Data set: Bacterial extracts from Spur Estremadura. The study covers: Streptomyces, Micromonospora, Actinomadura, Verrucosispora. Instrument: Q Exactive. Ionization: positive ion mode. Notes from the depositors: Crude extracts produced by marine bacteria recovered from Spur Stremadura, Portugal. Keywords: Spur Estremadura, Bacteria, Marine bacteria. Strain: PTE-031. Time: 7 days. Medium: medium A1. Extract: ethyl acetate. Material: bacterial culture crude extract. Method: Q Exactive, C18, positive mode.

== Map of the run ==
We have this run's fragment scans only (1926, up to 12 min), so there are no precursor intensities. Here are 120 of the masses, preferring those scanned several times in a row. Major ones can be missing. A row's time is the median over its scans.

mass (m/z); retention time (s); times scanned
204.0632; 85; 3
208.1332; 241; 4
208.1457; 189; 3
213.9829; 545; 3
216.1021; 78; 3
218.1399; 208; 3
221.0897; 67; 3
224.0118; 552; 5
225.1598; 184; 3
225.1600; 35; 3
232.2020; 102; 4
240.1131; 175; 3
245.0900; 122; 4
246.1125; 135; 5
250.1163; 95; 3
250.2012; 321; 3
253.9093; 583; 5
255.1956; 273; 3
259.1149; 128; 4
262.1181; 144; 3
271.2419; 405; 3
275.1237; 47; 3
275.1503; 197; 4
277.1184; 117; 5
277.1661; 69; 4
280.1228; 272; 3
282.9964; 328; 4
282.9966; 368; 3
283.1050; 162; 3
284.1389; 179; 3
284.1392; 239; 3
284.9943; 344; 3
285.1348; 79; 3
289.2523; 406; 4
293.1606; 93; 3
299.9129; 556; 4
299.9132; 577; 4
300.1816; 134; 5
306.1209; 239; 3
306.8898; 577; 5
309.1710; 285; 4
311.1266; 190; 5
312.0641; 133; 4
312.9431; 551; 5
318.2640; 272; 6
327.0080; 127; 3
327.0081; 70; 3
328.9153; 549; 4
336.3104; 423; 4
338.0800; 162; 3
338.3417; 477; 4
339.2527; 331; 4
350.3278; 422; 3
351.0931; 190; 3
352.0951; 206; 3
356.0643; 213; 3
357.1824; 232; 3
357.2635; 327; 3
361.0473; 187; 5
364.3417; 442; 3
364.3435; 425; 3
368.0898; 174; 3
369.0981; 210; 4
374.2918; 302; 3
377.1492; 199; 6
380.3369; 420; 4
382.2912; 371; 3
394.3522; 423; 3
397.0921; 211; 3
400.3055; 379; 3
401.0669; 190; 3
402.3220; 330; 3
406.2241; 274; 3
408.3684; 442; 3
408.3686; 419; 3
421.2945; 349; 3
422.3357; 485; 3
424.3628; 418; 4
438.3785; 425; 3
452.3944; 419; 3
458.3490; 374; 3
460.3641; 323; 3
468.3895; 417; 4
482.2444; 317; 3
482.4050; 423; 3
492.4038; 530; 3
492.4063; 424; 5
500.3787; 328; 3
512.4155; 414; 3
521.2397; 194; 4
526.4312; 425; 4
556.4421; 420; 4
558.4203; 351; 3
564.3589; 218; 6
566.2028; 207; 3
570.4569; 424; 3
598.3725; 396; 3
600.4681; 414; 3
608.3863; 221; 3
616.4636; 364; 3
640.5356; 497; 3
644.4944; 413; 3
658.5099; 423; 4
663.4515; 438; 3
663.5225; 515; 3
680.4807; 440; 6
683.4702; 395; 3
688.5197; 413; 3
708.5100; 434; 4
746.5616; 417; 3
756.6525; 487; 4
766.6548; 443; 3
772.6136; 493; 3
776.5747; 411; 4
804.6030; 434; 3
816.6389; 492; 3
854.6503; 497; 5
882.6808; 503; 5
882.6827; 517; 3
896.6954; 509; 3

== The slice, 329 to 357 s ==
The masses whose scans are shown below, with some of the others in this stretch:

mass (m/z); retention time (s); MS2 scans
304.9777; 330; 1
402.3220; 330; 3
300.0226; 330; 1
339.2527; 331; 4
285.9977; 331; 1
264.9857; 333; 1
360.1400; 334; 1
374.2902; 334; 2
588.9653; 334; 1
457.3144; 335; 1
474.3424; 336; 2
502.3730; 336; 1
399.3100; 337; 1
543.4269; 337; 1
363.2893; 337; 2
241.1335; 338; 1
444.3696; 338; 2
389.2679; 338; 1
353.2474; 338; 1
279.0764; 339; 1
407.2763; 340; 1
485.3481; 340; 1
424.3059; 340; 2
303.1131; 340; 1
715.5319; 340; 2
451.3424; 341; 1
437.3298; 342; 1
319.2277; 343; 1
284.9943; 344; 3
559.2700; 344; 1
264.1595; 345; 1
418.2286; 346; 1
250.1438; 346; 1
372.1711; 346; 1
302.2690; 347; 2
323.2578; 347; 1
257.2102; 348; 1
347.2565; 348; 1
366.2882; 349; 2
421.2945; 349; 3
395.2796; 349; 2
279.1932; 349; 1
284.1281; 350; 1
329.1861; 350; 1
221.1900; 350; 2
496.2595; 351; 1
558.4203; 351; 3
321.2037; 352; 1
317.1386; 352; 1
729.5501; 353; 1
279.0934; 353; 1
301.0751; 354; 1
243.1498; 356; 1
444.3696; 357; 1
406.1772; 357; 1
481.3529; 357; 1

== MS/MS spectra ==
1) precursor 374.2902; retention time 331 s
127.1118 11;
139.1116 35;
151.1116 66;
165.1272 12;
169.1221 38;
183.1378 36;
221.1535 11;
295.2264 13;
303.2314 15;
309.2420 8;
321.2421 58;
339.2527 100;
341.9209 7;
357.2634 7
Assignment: Ion C20H40NO5+, likely [M+NH4]+ of C20H36O5; structure open. Estimated probability 0.99.
Peak assignments:
  127.1118 = C8H15O+
  139.1116 = C9H15O+
  151.1116 = C10H15O+
  165.1272 = C11H17O+
  169.1221 = C10H17O2+
  183.1378 = C11H19O2+
  295.2264 = C18H31O3+
  303.2314 = C20H31O2+
  309.2420 = C19H33O3+
  321.2421 = C20H33O3+ (2 H2O + NH3 lost)
  339.2527 = C20H35O4+ (H2O + NH3 lost)
  357.2634 = C20H37O5+ (NH3 lost)

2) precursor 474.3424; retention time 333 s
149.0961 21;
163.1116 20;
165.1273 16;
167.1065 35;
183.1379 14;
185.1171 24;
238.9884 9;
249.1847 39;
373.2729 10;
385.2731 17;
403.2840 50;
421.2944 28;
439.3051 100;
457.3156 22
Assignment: Ion C25H48NO7+, likely [M+NH4]+ of C25H44O7; structure open. Estimated probability 0.95.
Peak assignments:
  149.0961 = C10H13O+
  163.1116 = C11H15O+
  165.1273 = C11H17O+
  167.1065 = C10H15O2+
  183.1379 = C11H19O2+
  185.1171 = C10H17O3+
  249.1847 = C16H25O2+
  373.2729 = C24H37O3+
  385.2731 = C25H37O3+
  403.2840 = C25H39O4+
  421.2944 = C25H41O5+ (2 H2O + NH3 lost)
  439.3051 = C25H43O6+ (H2O + NH3 lost)
  457.3156 = C25H45O7+ (NH3 lost)

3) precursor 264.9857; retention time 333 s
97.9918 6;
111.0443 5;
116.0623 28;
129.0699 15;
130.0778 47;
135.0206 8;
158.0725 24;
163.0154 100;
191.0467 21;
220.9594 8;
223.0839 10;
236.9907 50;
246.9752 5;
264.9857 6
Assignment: Best ion formula, uncertain: C12H10BrO2+. Estimated probability 0.61.
Peak assignments:
  111.0443 = C6H7O2+
  116.0623 = C9H8+•
  129.0699 = C10H9+
  130.0778 = C10H10+•
  158.0725 = C11H10O+•
  220.9594 = C10H6BrO+ (C2H4O lost)
  236.9907 = C11H10BrO+ (CO lost)
  246.9752 = C12H8BrO+ (H2O lost)
  264.9857 = precursor

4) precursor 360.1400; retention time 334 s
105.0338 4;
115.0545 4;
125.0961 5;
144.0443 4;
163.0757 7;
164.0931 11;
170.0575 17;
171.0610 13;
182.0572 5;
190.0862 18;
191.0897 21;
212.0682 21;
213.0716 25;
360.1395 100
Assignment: Fragments with one fitting formula: 115.0545 C9H7+. Formula candidates: C14H22N3O8+, score 0.22. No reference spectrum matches.

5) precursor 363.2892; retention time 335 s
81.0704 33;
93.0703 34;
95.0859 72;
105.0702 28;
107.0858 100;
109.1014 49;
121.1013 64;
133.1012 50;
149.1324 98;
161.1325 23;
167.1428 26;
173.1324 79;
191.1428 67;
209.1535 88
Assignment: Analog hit: FA 20:3 | [M+H]+ | delta +56.0262 | +C3H4O. Ion C23H39O3+, neutral C23H38O3. The formula is firmer than the structure.
Peak assignments:
  81.0704 = C6H9+
  93.0703 = C7H9+
  95.0859 = C7H11+
  105.0702 = C8H9+
  107.0858 = C8H11+
  109.1014 = C8H13+
  121.1013 = C9H13+
  133.1012 = C10H13+
  149.1324 = C11H17+
  161.1325 = C12H17+
  167.1428 = C11H19O+
  173.1324 = C13H17+
  191.1428 = C13H19O+
  209.1535 = C13H21O2+

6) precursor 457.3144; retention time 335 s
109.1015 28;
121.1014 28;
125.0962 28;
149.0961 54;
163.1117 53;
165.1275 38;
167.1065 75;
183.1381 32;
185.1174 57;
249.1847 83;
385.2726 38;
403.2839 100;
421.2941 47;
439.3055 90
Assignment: Comes out with scan 2, and together they fit one molecule, C25H44O7, as [M+NH4]+ there and [M+H]+ here. The ion is then C25H45O7+.
Peak assignments:
  109.1015 = C8H13+
  121.1014 = C9H13+
  125.0962 = C8H13O+
  149.0961 = C10H13O+
  163.1117 = C11H15O+
  165.1275 = C11H17O+
  167.1065 = C10H15O2+
  183.1381 = C11H19O2+
  185.1174 = C10H17O3+
  249.1847 = C16H25O2+
  385.2726 = C25H37O3+
  403.2839 = C25H39O4+ (3 H2O lost)
  421.2941 = C25H41O5+ (2 H2O lost)
  439.3055 = C25H43O6+ (H2O lost)

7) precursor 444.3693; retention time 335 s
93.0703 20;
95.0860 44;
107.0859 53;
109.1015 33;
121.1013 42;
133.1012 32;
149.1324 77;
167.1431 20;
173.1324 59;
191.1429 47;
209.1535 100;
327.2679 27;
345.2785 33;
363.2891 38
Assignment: Formula candidates: C25H50NO5+, score 0.83. Under C25H50NO5+: fragment formulas: 363.2891 C23H39O3+, 345.2785 C23H37O2+, 327.2679 C23H35O+, 209.1535 C13H21O2+, 191.1429 C13H19O+, 173.1324 C13H17+, 167.1431 C11H19O+, 149.1324 C11H17+, 133.1012 C10H13+, 121.1013 C9H13+, 109.1015 C8H13+, 107.0859 C8H11+, 95.0860 C7H11+, 93.0703 C7H9+. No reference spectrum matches.

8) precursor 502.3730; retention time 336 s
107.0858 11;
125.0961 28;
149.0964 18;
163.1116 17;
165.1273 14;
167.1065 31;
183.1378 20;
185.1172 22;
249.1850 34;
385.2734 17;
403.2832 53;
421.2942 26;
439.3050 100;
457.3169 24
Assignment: Losses from the precursor: C2H7N to 457.3169. Formula candidates: C27H52NO7+, score 0.56. Under C27H52NO7+: assigned product ions: 457.3169 C25H45O7+, 439.3050 C25H43O6+, 421.2942 C25H41O5+, 403.2832 C25H39O4+, 385.2734 C25H37O3+, 249.1850 C16H25O2+, 185.1172 C10H17O3+, 183.1378 C11H19O2+, 167.1065 C10H15O2+, 165.1273 C11H17O+, 163.1116 C11H15O+, 149.0964 C10H13O+, 125.0961 C8H13O+, 107.0858 C8H11+. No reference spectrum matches.

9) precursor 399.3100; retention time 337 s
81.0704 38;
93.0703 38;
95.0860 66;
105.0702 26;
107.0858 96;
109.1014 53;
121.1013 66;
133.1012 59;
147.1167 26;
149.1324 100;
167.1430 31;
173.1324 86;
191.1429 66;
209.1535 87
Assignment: Formula candidates: C23H43O5+, score 0.80. Top candidate: [M+H]+ of C23H42O5. Under C23H43O5+: fragments: 209.1535 C13H21O2+, 191.1429 C13H19O+, 173.1324 C13H17+, 167.1430 C11H19O+, 149.1324 C11H17+, 147.1167 C11H15+, 133.1012 C10H13+, 121.1013 C9H13+, 109.1014 C8H13+, 107.0858 C8H11+, 105.0702 C8H9+, 95.0860 C7H11+, 93.0703 C7H9+, 81.0704 C6H9+. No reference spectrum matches.

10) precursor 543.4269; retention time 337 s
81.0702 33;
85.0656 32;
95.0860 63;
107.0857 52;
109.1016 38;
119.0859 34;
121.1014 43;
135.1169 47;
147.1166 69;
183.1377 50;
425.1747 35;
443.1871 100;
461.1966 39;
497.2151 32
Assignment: Fragments with one fitting formula: 147.1166 C11H15+, 135.1169 C10H15+, 121.1014 C9H13+, 119.0859 C9H11+, 109.1016 C8H13+, 107.0857 C8H11+, 95.0860 C7H11+, 85.0656 C5H9O+, 81.0702 C6H9+. Formula: undetermined. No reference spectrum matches.

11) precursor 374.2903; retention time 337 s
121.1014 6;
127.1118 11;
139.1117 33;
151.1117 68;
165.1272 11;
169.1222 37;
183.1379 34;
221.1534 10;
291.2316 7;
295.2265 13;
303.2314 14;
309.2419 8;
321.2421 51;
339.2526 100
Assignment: Ion formula C20H40NO5+; adduct and structure open. Estimated probability 0.99.
Peak assignments:
  121.1014 = C9H13+
  127.1118 = C8H15O+
  139.1117 = C9H15O+
  151.1117 = C10H15O+
  165.1272 = C11H17O+
  169.1222 = C10H17O2+
  183.1379 = C11H19O2+
  291.2316 = C19H31O2+
  295.2265 = C18H31O3+
  303.2314 = C20H31O2+
  309.2419 = C19H33O3+
  321.2421 = C20H33O3+ (2 H2O + NH3 lost)
  339.2526 = C20H35O4+ (H2O + NH3 lost)

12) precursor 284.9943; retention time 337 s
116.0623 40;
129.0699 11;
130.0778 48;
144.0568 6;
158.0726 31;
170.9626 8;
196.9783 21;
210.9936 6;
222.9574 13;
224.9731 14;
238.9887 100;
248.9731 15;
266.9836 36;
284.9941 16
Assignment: Reads as metal adduct ion. Estimated probability 0.57.

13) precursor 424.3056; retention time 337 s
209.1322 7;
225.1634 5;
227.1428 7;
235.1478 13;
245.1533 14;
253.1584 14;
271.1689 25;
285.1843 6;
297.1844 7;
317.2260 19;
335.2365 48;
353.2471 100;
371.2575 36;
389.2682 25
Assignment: Tentatively 7-Ketodeoxycholic acid, CC(CCC(=O)O)C1CCC2C3C(=O)CC4CC(O)CCC4(C)C3CC(O)C12C (C24H38O5, [M+NH4]+). Estimated probability 0.66.
Peak assignments:
  209.1322 = C16H17+
  225.1634 = C17H21+
  227.1428 = C16H19O+
  335.2365 = C24H31O+
  353.2471 = C24H33O2+
  371.2575 = C24H35O3+ (2 H2O + NH3 lost)
  389.2682 = C24H37O4+ (H2O + NH3 lost)
Structure candidates for C24H38O5 [M+NH4]+, most likely first:
  7-Ketodeoxycholic acid, CC(CCC(=O)O)C1CCC2C3C(=O)CC4CC(O)CCC4(C)C3CC(O)C12C: 0.66
  none of these: 0.34

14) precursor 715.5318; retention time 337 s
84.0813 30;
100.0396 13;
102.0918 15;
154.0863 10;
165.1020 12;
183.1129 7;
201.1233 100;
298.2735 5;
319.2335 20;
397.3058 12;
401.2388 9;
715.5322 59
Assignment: Ion C36H71N6O8+, likely [M+H]+ of C36H70N6O8; structure open. Estimated probability 0.98.
Peak assignments:
  84.0813 = C5H10N+
  100.0396 = C4H6NO2+
  102.0918 = C5H12NO+
  154.0863 = C8H12NO2+
  165.1020 = C9H13N2O+
  183.1129 = C9H15N2O2+
  201.1233 = C9H17N2O3+
  298.2735 = C18H36NO2+
  319.2335 = C14H31N4O4+
  397.3058 = C22H41N2O4+
  401.2388 = C18H33N4O6+
  715.5322 = precursor
Structure candidates for C36H70N6O8 [M+H]+, most likely first:
  CC(C)CCCCCCCCCC(=O)N(O)CCCCCNC(=O)CCC(=O)N(O)CCCCCNC(=O)CCC(=O)N(O)CCCCCN: 0.24
  CCCCCCCCCCCCC(=O)N(O)CCCCCNC(=O)CCC(=O)N(O)CCCCCNC(=O)CCC(=O)N(O)CCCCCN: 0.14
  none of these: 0.62

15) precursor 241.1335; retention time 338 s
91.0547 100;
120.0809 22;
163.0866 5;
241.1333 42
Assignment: Tentatively 1,3-Dibenzylurea, O=C(NCc1ccccc1)NCc1ccccc1 (C15H16N2O, [M+H]+). Estimated probability 0.52.
Peak assignments:
  91.0547 = C7H7+
  120.0809 = C8H10N+
  163.0866 = C9H11N2O+ (C6H6 lost)
  241.1333 = precursor
Structure candidates for C15H16N2O [M+H]+, most likely first:
  1,3-Dibenzylurea, O=C(NCc1ccccc1)NCc1ccccc1: 0.52
  none of these: 0.48

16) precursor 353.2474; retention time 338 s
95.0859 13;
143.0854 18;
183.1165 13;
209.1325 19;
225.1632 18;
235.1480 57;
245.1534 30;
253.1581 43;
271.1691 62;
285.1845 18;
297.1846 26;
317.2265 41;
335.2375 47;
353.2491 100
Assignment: Ion formula C24H33O2+; adduct and structure open. Estimated probability 0.99.
Peak assignments:
  95.0859 = C7H11+
  143.0854 = C11H11+
  183.1165 = C14H15+
  209.1325 = C16H17+
  225.1632 = C17H21+
  235.1480 = C18H19+
  245.1534 = C16H21O2+
  253.1581 = C18H21O+
  271.1691 = C18H23O2+ (C6H10 lost)
  285.1845 = C19H25O2+ (C5H8 lost)
  297.1846 = C20H25O2+ (C4H8 lost)
  317.2265 = C24H29+ (2 H2O lost)
  335.2375 = C24H31O+ (H2O lost)
  353.2491 = precursor

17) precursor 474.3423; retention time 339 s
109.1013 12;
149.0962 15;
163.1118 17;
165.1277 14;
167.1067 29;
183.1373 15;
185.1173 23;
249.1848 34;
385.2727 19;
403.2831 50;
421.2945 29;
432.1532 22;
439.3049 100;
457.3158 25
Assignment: Ion C25H48NO7+, likely [M+NH4]+ of C25H44O7; structure open. Estimated probability 0.95.
Peak assignments:
  109.1013 = C8H13+
  149.0962 = C10H13O+
  163.1118 = C11H15O+
  165.1277 = C11H17O+
  167.1067 = C10H15O2+
  183.1373 = C11H19O2+
  185.1173 = C10H17O3+
  249.1848 = C16H25O2+
  385.2727 = C25H37O3+
  403.2831 = C25H39O4+
  421.2945 = C25H41O5+ (2 H2O + NH3 lost)
  439.3049 = C25H43O6+ (H2O + NH3 lost)
  457.3158 = C25H45O7+ (NH3 lost)

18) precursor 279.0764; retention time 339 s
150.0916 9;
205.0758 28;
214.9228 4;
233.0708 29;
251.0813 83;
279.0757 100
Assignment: Ion C16H11N2O3+, likely [M+H]+ of C16H10N2O3; structure open. Estimated probability 0.96.
Peak assignments:
  205.0758 = C14H9N2+ (C2H2O3 lost)
  233.0708 = C15H9N2O+ (CH2O2 lost)
  251.0813 = C15H11N2O2+ (CO lost)
  279.0757 = precursor
Structure candidates for C16H10N2O3 [M+H]+, most likely first:
  1-(furan-3-yl)-9H-pyrido[3,4-b]indole-3-carboxylic acid, O=C(O)c1cc2c([nH]c3ccccc32)c(-c2ccoc2)n1: 0.24
  Dehydroxymethylflazine, O=C(O)c1cc2c([nH]c3ccccc32)c(-c2ccco2)n1: 0.23
  O=C(O)C(=O)c1c[nH]c2c1ccc1c3ccccc3[nH]c12: 0.04
  11-oxo-5,10-dihydroindolo[3,2-b]quinoline-9-carboxylic acid, O=C(O)c1cccc2c1[nH]c1c(=O)c3ccccc3[nH]c12: 0.03
  none of these: 0.46

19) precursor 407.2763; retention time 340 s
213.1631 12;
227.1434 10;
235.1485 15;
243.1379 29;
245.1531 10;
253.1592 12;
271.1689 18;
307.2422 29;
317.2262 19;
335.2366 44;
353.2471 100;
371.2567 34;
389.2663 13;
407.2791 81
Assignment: Elutes with scan 13, and the two masses fit one molecule, C24H38O5, as [M+NH4]+ there and [M+H]+ here. Going by this scan only: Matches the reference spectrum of 3-alpha-7-beta-12-keto. Formula C24H38O5, ion [M+H]+, structure CC(CCC(=O)O)C1CCC2C3C(O)CC4CC(O)CCC4(C)C3CC(=O)C12C.
Peak assignments:
  213.1631 = C16H21+
  245.1531 = C16H21O2+
  307.2422 = C23H31+
  317.2262 = C24H29+
  335.2366 = C24H31O+
  353.2471 = C24H33O2+ (3 H2O lost)
  371.2567 = C24H35O3+ (2 H2O lost)
  389.2663 = C24H37O4+ (H2O lost)
  407.2791 = precursor

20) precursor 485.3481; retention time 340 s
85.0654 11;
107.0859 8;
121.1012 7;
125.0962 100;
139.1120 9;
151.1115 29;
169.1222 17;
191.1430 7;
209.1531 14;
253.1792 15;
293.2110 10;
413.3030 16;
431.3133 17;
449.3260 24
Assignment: Best ion formula, uncertain: C27H49O7+. Estimated probability 0.63.
Peak assignments:
  85.0654 = C5H9O+
  107.0859 = C8H11+
  121.1012 = C9H13+
  125.0962 = C8H13O+
  139.1120 = C9H15O+
  151.1115 = C10H15O+
  169.1222 = C10H17O2+
  191.1430 = C13H19O+
  209.1531 = C13H21O2+
  253.1792 = C15H25O3+
  293.2110 = C18H29O3+
  413.3030 = C27H41O3+
  431.3133 = C27H43O4+ (3 H2O lost)
  449.3260 = C27H45O5+ (2 H2O lost)

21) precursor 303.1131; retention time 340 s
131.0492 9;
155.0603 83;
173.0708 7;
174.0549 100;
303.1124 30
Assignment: Formula candidates: C19H15N2O2+, score 0.78. Top candidate: [M+H]+ of C19H14N2O2. Under C19H15N2O2+: peaks explained: 174.0549 C10H8NO2+, 173.0708 C10H9N2O+, 155.0603 C10H7N2+, 131.0492 C9H7O+. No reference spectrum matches.

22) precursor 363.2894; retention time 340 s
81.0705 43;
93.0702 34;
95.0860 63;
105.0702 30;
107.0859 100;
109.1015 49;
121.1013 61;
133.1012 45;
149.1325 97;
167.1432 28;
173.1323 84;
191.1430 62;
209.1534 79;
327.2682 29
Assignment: Best ion formula, uncertain: C23H39O3+. Estimated probability 0.87.
Peak assignments:
  81.0705 = C6H9+
  93.0702 = C7H9+
  95.0860 = C7H11+
  105.0702 = C8H9+
  107.0859 = C8H11+
  109.1015 = C8H13+
  121.1013 = C9H13+
  133.1012 = C10H13+
  149.1325 = C11H17+
  167.1432 = C11H19O+
  173.1323 = C13H17+
  191.1430 = C13H19O+
  209.1534 = C13H21O2+
  327.2682 = C23H35O+ (2 H2O lost)

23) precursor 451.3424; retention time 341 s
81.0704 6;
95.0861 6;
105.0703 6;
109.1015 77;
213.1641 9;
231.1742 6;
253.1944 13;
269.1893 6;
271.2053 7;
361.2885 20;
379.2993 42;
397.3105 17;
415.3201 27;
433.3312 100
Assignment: Ion formula C27H47O5+; adduct and structure open. Estimated probability 1.00.
Peak assignments:
  81.0704 = C6H9+
  95.0861 = C7H11+
  105.0703 = C8H9+
  109.1015 = C8H13+
  213.1641 = C16H21+
  231.1742 = C16H23O+
  361.2885 = C27H37+
  379.2993 = C27H39O+
  397.3105 = C27H41O2+ (3 H2O lost)
  415.3201 = C27H43O3+ (2 H2O lost)
  433.3312 = C27H45O4+ (H2O lost)

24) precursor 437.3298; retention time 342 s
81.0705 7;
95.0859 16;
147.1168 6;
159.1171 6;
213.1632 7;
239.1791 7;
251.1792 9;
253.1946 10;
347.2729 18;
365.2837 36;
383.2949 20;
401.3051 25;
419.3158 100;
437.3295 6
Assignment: Fragments with one fitting formula: 159.1171 C12H15+, 147.1168 C11H15+, 95.0859 C7H11+, 81.0705 C6H9+. Formula: undetermined. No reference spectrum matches.

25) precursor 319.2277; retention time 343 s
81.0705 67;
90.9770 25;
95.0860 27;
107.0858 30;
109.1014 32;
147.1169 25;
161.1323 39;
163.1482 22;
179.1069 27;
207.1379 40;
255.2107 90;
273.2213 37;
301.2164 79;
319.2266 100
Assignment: Ion formula C20H31O3+; adduct and structure open. Estimated probability 1.00.
Peak assignments:
  81.0705 = C6H9+
  95.0860 = C7H11+
  107.0858 = C8H11+
  109.1014 = C8H13+
  147.1169 = C11H15+
  161.1323 = C12H17+
  163.1482 = C12H19+
  179.1069 = C11H15O2+
  207.1379 = C13H19O2+
  255.2107 = C19H27+ (CH2O2 + H2O lost)
  273.2213 = C19H29O+ (CH2O2 lost)
  301.2164 = C20H29O2+ (H2O lost)
  319.2266 = precursor

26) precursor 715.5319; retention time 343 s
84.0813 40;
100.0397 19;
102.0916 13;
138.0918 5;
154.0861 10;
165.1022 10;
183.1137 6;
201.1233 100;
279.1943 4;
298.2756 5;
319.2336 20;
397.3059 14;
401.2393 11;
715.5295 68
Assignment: Ion C36H71N6O8+, likely [M+H]+ of C36H70N6O8; structure open. Estimated probability 0.98.
Peak assignments:
  84.0813 = C5H10N+
  100.0397 = C4H6NO2+
  102.0916 = C5H12NO+
  138.0918 = C8H12NO+
  154.0861 = C8H12NO2+
  165.1022 = C9H13N2O+
  183.1137 = C9H15N2O2+
  201.1233 = C9H17N2O3+
  298.2756 = C18H36NO2+
  319.2336 = C14H31N4O4+
  397.3059 = C22H41N2O4+
  401.2393 = C18H33N4O6+
  715.5295 = precursor
Structure candidates for C36H70N6O8 [M+H]+, most likely first:
  CC(C)CCCCCCCCCC(=O)N(O)CCCCCNC(=O)CCC(=O)N(O)CCCCCNC(=O)CCC(=O)N(O)CCCCCN: 0.24
  CCCCCCCCCCCCC(=O)N(O)CCCCCNC(=O)CCC(=O)N(O)CCCCCNC(=O)CCC(=O)N(O)CCCCCN: 0.14
  none of these: 0.62

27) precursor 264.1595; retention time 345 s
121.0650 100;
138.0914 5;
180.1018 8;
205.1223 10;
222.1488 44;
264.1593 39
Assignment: Ion C15H22NO3+, likely [M+H]+ of C15H21NO3; structure open. Estimated probability 0.92.
Peak assignments:
  121.0650 = C8H9O+
  138.0914 = C8H12NO+
  180.1018 = C10H14NO2+ (C5H8O lost)
  205.1223 = C13H17O2+ (C2H5NO lost)
  222.1488 = C13H20NO2+ (C2H2O lost)
  264.1593 = precursor

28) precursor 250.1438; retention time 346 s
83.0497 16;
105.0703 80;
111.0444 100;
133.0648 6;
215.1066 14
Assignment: Ion formula C14H20NO3+; adduct and structure open. Estimated probability 1.00.
Peak assignments:
  83.0497 = C5H7O+
  105.0703 = C8H9+
  111.0444 = C6H7O2+
  133.0648 = C9H9O+
  215.1066 = C14H15O2+ (H2O + NH3 lost)

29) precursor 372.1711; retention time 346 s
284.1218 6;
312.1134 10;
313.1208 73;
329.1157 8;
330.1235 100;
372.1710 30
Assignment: Best ion formula, uncertain: C23H22N3O2+. Estimated probability 0.61.
Peak assignments:
  312.1134 = C20H14N3O+ (C3H8O lost)
  330.1235 = C20H16N3O2+ (C3H6 lost)
  372.1710 = precursor

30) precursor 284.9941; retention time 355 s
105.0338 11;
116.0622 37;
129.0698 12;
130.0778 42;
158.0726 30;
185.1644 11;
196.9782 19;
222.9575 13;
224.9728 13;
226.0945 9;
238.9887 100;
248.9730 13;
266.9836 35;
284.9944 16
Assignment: Reads as metal adduct ion. Estimated probability 0.57.

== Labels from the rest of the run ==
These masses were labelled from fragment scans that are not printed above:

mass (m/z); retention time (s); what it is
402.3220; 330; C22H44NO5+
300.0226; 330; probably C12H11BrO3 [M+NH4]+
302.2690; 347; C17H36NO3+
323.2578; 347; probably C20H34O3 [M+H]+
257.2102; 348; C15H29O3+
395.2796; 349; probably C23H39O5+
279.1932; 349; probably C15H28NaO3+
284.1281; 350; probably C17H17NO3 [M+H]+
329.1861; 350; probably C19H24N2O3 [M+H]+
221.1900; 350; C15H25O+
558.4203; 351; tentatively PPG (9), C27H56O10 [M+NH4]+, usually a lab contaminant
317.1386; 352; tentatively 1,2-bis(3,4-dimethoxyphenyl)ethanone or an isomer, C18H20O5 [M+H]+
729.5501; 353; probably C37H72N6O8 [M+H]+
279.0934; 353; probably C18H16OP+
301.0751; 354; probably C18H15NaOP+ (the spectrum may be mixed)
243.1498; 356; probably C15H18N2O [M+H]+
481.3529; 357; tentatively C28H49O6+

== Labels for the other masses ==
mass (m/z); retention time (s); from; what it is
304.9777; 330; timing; probably [M+Na]+ of the molecule that gives 300.0226 (C12H11BrO3)
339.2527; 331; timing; probably [M+H-H2O]+ of the molecule that gives 374.2902 (C20H36O5)
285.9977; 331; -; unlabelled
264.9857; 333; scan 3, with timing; probably [M+H-H2O]+ of the molecule that gives 300.0226 (C12H11BrO3)
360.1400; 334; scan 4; unlabelled
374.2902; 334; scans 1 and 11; probably C20H36O5 [M+NH4]+
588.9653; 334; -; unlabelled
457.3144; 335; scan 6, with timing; probably [M+H]+ of the molecule that gives 474.3424 (C25H44O7)
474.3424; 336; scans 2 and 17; probably C25H44O7 [M+NH4]+
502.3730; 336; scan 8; unlabelled
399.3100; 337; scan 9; unlabelled
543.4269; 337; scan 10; unlabelled
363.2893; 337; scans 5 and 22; probably C23H38O3 [M+H]+
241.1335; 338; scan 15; tentatively 1,3-Dibenzylurea, C15H16N2O [M+H]+
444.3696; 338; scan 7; unlabelled
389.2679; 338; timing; probably [M+H-H2O]+ of the molecule that gives 407.2763 (putatively 3-alpha-7-beta-12-keto)
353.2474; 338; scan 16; C24H33O2+
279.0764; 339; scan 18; probably C16H10N2O3 [M+H]+
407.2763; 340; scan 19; putatively 3-alpha-7-beta-12-keto, C24H38O5 [M+H]+
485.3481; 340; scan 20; tentatively C27H49O7+
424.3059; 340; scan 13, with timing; tentatively 7-Ketodeoxycholic acid, C24H38O5 [M+NH4]+, though it may just be [M+NH4]+ of the molecule that gives 407.2763 (putatively 3-alpha-7-beta-12-keto)
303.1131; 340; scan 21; unlabelled
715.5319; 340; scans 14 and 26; probably C36H70N6O8 [M+H]+
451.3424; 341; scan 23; C27H47O5+
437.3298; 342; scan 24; unlabelled
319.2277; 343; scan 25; C20H31O3+
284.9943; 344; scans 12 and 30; probably a metal adduct ion
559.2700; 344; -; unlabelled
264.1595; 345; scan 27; probably C15H21NO3 [M+H]+
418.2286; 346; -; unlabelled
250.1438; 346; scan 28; C14H20NO3+
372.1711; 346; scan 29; tentatively C23H22N3O2+
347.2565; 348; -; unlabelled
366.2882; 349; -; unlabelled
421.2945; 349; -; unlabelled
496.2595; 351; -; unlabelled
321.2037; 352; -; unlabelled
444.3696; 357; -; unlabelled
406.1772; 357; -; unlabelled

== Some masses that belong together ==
- At 330 s, 3 masses probably come from one molecule, C12H11BrO3: 300.0226 [M+NH4]+, 304.9777 [M+Na]+ and 264.9857 [M+H-H2O]+.
- At 334 s, 2 masses probably come from one molecule, C20H36O5: 374.2902 [M+NH4]+ and 339.2527 [M+H-H2O]+.
- At 336 s, 2 masses probably come from one molecule, C25H44O7: 474.3424 [M+NH4]+ and 457.3144 [M+H]+.
- At 340 s, 2 masses probably come from one molecule, putatively 3-alpha-7-beta-12-keto (C24H38O5): 407.2763 [M+H]+ and 389.2679 [M+H-H2O]+.